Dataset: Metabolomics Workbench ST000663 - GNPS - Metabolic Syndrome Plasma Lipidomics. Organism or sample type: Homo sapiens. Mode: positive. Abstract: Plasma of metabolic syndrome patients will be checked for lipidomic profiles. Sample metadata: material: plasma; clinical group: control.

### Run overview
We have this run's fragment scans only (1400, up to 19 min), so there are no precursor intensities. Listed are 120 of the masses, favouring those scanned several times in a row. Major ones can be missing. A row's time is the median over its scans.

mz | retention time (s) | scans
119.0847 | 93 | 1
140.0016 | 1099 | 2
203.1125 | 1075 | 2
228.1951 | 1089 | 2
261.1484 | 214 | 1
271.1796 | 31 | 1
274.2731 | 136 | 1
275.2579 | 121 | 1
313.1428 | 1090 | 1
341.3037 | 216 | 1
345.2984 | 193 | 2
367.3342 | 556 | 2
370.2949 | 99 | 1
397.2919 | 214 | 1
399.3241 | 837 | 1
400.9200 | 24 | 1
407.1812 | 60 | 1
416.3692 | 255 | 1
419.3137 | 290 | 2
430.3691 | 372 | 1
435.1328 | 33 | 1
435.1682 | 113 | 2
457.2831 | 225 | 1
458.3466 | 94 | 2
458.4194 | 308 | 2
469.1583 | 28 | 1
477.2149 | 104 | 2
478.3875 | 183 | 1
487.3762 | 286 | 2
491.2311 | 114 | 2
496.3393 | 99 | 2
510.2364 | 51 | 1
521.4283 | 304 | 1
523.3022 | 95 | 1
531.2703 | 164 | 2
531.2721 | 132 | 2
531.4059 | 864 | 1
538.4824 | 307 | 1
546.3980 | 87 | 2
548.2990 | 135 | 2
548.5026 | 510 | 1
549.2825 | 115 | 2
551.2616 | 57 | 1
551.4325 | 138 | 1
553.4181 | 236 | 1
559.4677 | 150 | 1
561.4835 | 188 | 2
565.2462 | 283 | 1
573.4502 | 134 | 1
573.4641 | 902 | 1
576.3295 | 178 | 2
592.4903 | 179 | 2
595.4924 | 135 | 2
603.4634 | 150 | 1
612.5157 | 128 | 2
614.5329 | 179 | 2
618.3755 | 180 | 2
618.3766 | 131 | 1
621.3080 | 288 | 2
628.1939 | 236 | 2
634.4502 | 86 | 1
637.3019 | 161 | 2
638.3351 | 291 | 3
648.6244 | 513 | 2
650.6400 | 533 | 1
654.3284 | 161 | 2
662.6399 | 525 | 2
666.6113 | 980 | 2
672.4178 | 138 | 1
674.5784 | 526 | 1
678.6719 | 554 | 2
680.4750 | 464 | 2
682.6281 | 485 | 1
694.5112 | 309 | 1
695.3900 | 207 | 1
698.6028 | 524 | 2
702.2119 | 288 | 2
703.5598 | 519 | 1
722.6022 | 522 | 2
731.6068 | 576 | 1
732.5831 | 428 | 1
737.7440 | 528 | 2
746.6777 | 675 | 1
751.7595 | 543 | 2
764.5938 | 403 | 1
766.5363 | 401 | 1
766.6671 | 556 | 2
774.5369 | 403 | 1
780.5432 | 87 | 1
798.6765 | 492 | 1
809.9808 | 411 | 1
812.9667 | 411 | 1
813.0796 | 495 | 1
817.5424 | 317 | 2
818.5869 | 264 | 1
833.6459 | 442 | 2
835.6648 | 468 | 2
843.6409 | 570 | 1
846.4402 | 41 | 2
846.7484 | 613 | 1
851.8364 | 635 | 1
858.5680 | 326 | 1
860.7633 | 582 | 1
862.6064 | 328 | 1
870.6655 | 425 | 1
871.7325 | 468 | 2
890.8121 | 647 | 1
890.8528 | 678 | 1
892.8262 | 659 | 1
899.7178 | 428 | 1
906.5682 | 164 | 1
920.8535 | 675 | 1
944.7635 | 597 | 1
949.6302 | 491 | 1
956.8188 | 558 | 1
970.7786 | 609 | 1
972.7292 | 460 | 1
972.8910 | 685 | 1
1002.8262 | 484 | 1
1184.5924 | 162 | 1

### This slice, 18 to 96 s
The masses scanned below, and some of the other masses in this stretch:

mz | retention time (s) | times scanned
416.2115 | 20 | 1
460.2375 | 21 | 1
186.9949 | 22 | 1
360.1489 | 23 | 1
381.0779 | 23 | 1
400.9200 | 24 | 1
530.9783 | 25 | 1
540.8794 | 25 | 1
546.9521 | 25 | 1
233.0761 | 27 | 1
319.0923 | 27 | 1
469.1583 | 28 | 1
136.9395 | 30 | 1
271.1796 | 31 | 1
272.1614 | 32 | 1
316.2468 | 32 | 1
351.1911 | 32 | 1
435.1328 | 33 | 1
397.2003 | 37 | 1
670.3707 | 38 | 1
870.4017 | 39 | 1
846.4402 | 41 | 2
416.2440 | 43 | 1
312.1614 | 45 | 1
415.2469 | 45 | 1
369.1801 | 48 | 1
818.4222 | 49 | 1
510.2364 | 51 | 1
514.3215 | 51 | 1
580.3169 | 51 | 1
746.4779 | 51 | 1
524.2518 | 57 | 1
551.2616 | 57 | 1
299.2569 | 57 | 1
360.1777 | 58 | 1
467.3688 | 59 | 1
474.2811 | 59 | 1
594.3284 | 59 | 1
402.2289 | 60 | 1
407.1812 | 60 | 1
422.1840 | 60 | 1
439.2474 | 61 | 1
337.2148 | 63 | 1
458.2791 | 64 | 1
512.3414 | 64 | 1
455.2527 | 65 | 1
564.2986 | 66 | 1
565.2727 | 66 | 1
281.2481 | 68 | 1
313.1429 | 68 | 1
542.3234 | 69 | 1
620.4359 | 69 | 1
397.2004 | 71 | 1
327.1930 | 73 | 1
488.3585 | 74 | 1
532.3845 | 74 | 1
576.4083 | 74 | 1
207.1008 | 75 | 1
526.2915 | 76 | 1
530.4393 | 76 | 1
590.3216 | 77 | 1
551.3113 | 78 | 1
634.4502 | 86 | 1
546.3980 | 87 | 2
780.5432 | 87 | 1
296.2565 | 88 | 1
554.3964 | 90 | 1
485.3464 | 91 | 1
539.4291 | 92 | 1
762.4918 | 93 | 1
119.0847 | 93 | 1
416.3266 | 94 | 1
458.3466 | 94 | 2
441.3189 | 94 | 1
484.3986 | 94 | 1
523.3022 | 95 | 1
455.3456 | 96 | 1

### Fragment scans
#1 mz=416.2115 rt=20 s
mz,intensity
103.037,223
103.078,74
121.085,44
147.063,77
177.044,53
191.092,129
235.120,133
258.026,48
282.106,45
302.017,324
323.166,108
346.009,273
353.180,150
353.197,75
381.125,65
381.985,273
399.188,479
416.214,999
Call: Precursor loses NH3 to 399.188. By mass alone: 121.085 C5H13O3+. No formula scored well. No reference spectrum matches.

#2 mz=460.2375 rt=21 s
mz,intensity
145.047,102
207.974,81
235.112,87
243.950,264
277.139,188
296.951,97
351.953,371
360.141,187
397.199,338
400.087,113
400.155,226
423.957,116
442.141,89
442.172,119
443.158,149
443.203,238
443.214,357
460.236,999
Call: Precursor loses NH3 to 443.214. No formula scored well. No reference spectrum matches.

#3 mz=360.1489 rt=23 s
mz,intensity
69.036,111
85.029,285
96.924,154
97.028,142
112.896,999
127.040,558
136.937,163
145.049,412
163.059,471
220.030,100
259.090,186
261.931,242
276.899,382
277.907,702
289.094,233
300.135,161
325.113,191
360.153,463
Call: Ion formula C12H26NO11+; adduct and structure open.

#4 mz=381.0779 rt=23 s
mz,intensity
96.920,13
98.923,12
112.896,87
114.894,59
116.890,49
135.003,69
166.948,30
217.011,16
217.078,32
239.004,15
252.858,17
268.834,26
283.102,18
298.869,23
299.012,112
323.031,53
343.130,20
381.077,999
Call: Tentative composition C12H22KO11+. This ion alone may not settle the call.

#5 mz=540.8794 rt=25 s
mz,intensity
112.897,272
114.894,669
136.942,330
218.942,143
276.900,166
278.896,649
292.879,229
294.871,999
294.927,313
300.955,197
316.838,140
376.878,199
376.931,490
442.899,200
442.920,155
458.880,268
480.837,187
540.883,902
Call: Likely inorganic or metal-containing ion. Estimated probability 0.80.

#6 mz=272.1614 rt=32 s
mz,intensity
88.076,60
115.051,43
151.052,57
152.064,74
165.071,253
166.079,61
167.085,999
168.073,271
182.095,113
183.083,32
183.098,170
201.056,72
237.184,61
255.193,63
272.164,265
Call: By mass alone: 88.076 C4H10NO+. Ranked ion formulas (unconfirmed): C17H22NO2+, score 0.28. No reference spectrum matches.

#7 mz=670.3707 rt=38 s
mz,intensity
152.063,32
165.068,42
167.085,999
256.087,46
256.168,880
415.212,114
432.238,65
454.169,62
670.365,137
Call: Ranked ion formulas (unconfirmed): C34H57NO10P+, score 0.12. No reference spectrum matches.

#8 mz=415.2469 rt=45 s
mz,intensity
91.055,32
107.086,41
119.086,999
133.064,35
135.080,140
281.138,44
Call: Ranked ion formulas (unconfirmed): C25H35O5+, score 0.56. Assuming C25H35O5+: peaks explained: 281.138 C15H21O5+, 135.080 C9H11O+, 119.086 C9H11+, 107.086 C8H11+. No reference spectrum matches.

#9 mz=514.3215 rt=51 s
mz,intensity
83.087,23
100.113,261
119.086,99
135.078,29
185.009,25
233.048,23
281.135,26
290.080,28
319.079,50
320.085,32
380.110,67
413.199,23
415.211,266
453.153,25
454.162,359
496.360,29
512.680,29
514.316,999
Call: By mass alone: 119.086 C9H11+, 100.113 C6H14N+. No formula scored well. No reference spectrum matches.

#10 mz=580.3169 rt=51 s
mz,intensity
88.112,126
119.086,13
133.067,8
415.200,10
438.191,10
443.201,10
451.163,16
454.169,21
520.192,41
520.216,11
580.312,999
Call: By mass alone: 119.086 C9H11+, 88.112 C5H14N+. No formula scored well. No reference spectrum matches.

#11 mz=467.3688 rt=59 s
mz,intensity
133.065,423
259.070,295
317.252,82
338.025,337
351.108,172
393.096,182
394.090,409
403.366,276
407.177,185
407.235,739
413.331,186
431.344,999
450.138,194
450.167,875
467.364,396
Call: Tentative composition C28H51O5+. A better scan would help confirm this.

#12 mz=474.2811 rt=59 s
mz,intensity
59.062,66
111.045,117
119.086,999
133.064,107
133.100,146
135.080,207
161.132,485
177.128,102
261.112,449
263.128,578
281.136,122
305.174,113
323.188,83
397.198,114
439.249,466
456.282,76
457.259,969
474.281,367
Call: Tentative composition C27H40NO6+. This ion alone may not settle the call. Estimated probability 0.50.
Assigned peaks: 111.045 C6H7O2+ | 119.086 C9H11+ | 133.100 C10H13+ | 135.080 C9H11O+ | 161.132 C12H17+ | 177.128 C12H17O+ | 261.112 C15H17O4+ | 263.128 C15H19O4+ | 281.136 C15H21O5+ | 305.174 C18H25O4+ | 397.198 C24H29O5+ | 439.249 C27H35O5+ (H2O + NH3 lost) | 457.259 C27H37O6+ (NH3 lost) | 474.281 precursor

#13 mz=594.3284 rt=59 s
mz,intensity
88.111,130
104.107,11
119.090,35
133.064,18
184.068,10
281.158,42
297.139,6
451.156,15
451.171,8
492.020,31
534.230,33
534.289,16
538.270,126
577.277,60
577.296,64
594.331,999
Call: Precursor loses C4H8 to 538.270. By mass alone: 104.107 C5H14NO+, 88.111 C5H14N+. No formula scored well. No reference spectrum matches.

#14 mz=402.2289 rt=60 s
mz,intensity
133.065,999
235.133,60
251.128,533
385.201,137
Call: Tentative composition C23H32NO5+. Estimated probability 0.67.
Assigned peaks: 133.065 C9H9O+ | 235.133 C14H19O3+ | 251.128 C14H19O4+ | 385.201 C23H29O5+ (NH3 lost)

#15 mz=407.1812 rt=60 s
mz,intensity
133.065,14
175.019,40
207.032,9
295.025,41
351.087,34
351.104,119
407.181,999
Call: Ion formula C23H28NaO5+; adduct and structure open. This ion alone may not settle the call.

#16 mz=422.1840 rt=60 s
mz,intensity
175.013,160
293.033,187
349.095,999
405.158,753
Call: Precursor loses NH3 to 405.158. Ranked ion formulas (unconfirmed): C24H28ClF3N+, score 0.17. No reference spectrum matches.

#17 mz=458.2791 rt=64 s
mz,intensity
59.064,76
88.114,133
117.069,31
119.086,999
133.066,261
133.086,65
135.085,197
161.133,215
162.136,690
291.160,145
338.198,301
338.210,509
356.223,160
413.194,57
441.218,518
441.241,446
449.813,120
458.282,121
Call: By mass alone: 161.133 C12H17+, 119.086 C9H11+. No formula scored well. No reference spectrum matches.

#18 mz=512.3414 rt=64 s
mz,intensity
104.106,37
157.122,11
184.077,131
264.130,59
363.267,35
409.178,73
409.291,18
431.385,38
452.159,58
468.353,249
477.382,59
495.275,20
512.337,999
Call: Precursor loses CO2 to 468.353. By mass alone: 104.106 C5H14NO+. No formula scored well. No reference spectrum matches.

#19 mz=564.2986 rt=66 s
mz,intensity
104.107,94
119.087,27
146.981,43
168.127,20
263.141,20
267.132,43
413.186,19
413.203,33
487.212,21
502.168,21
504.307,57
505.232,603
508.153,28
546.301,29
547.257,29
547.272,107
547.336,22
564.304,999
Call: Tentatively the lipid LPC 20:5 (C28H48NO7P, [M+Na]+). This ion alone may not settle the call. Estimated probability 0.68.
Assigned peaks: 104.107 C5H14NO+ | 146.981 C2H5NaO4P+ | 505.232 C25H39NaO7P+ (C3H9N lost) | 564.304 precursor

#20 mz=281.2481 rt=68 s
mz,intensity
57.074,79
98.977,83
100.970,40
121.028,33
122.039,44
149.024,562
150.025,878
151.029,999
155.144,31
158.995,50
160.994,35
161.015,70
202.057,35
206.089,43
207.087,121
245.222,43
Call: Tentative composition C18H33O2+. A better scan would help confirm this. Much of the strong signal is not assigned to this ion.

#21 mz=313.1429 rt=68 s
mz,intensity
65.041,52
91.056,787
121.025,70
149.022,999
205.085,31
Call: [M+H]+ of C19H20O4; probably Benzyl butyl phthalate, CCCCOC(=O)c1ccccc1C(=O)OCc1ccccc1 or a near isomer. A better scan would help confirm this. Estimated probability 0.80.
Assigned peaks: 149.022 C8H5O3+

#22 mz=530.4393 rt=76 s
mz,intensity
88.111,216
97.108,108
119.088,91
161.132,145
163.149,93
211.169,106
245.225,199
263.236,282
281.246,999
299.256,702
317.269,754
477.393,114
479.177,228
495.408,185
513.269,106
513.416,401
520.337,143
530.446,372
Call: Ion formula C30H60NO6+; adduct and structure open. Estimated probability 0.96.
Assigned peaks: 161.132 C12H17+ | 211.169 C13H23O2+ | 245.225 C18H29+ | 263.236 C18H31O+ | 281.246 C18H33O2+ | 299.256 C18H35O3+ | 317.269 C18H37O4+ | 477.393 C30H53O4+ (2 H2O + NH3 lost) | 495.408 C30H55O5+ (H2O + NH3 lost) | 513.416 C30H57O6+ (NH3 lost) | 530.446 precursor

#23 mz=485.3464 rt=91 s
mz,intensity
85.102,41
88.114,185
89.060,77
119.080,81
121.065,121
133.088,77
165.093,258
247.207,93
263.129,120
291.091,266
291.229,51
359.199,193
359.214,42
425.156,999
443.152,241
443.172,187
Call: Ion formula C27H49O7+; adduct and structure open. A better scan would help confirm this. Much of the strong signal is not assigned to this ion.

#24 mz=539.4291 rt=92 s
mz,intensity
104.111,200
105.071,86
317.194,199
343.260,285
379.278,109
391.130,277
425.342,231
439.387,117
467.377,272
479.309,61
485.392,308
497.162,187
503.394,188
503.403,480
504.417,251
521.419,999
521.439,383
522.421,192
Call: Tentative composition C32H59O6+. A better scan would help confirm this.

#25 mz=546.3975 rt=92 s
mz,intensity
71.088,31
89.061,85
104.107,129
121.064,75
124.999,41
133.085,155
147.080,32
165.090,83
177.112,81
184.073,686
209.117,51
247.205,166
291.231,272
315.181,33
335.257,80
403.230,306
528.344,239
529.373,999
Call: Precursor loses NH3 to 529.373. By mass alone: 104.107 C5H14NO+, 89.061 C4H9O2+. No formula scored well. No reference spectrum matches.

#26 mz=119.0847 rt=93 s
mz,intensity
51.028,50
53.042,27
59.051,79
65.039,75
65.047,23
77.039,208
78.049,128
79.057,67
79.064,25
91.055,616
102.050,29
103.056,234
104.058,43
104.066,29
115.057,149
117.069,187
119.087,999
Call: Ion formula C9H11+; adduct and structure open. A better scan would help confirm this.

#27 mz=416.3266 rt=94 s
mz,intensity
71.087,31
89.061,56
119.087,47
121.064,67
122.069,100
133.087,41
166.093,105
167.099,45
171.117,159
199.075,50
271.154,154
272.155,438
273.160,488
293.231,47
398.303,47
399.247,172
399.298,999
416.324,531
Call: Tentative composition C23H44NO5+. What was isolated is the M+2 isotope of that ion. Estimated probability 0.58.

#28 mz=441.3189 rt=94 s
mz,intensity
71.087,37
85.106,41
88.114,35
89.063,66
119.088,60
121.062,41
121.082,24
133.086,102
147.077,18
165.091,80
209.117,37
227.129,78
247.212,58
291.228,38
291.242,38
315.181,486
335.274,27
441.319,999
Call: Likely formula C25H44O6 ([M+H]+, ion C25H45O6+). A better scan would help confirm this. Estimated probability 0.91.
Assigned peaks: 165.091 C10H13O2+ | 209.117 C12H17O3+ | 227.129 C12H19O4+ | 315.181 C16H27O6+ | 441.319 precursor

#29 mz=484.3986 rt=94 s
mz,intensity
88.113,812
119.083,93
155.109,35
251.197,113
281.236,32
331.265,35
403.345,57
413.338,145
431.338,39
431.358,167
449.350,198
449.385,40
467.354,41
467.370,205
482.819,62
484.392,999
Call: By mass alone: 88.113 C5H14N+. Ranked ion formulas (unconfirmed): C28H54NO5+, score 0.50. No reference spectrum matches.

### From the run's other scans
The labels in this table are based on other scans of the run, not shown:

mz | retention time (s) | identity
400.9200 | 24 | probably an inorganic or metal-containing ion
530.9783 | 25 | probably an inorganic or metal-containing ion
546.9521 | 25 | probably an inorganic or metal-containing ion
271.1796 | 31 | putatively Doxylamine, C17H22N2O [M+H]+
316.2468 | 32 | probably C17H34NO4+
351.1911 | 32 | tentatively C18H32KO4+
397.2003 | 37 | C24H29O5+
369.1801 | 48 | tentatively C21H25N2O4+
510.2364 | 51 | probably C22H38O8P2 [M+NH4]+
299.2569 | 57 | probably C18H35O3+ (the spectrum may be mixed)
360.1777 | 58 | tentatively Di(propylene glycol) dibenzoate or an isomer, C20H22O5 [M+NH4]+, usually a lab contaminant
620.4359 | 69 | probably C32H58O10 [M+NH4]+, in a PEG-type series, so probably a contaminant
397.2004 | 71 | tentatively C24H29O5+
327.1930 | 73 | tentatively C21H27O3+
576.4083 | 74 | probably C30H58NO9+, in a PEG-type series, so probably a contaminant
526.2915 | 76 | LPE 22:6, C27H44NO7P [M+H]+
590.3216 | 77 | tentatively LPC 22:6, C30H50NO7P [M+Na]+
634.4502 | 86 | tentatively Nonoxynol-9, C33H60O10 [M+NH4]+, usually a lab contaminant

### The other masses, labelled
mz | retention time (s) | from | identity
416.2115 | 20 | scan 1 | unknown
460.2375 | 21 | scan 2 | unknown
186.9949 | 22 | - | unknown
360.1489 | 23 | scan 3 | probably C12H26NO11+
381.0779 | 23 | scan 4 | tentatively C12H22KO11+
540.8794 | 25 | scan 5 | probably an inorganic or metal-containing ion
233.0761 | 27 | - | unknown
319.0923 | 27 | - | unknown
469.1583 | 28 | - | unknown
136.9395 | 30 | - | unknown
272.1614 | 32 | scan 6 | unknown
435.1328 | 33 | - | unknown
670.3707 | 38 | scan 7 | unknown
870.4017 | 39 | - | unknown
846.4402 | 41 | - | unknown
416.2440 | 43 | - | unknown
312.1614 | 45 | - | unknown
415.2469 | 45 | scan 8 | unknown
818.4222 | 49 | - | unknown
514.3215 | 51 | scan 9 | unknown
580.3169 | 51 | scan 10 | unknown
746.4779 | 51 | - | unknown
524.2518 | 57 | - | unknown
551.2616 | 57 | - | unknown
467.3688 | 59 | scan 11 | tentatively C28H51O5+
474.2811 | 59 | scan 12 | tentatively C27H40NO6+
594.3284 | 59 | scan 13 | unknown
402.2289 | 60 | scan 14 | tentatively C23H32NO5+
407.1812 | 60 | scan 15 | probably C23H28NaO5+
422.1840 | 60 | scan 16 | unknown
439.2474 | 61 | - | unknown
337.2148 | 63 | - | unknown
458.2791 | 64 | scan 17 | unknown
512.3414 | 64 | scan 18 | unknown
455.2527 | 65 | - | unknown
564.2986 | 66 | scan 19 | tentatively LPC 20:5, C28H48NO7P [M+Na]+
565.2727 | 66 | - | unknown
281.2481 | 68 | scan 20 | tentatively C18H33O2+ (the spectrum may be mixed)
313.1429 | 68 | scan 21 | likely Benzyl butyl phthalate or an isomer, C19H20O4 [M+H]+, usually a lab contaminant
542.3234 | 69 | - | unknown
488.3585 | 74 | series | likely an ethoxylated polymer, one of a series 44.026 Da apart in neutral mass
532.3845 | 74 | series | likely an ethoxylated polymer, one of a series 44.026 Da apart in neutral mass
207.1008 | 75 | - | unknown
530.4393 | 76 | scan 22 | C30H60NO6+
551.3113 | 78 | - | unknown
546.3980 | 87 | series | likely an ethoxylated polymer, one of a series 44.026 Da apart in neutral mass
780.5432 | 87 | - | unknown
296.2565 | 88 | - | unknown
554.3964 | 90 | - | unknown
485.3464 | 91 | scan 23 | probably C27H49O7+ (the spectrum may be mixed)
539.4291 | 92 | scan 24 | tentatively C32H59O6+
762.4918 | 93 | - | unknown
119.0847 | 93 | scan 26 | probably C9H11+
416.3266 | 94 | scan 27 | perhaps an isotope peak of C23H44NO5+
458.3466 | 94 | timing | probably [M+NH4]+ of the molecule that gives 441.3189 (C25H44O6)
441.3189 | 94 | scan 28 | probably C25H44O6 [M+H]+
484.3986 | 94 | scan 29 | unknown
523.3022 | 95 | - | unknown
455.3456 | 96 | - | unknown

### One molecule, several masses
- At 94 s, 2 masses probably come from one molecule, C25H44O6: 441.3189 [M+H]+ and 458.3466 [M+NH4]+.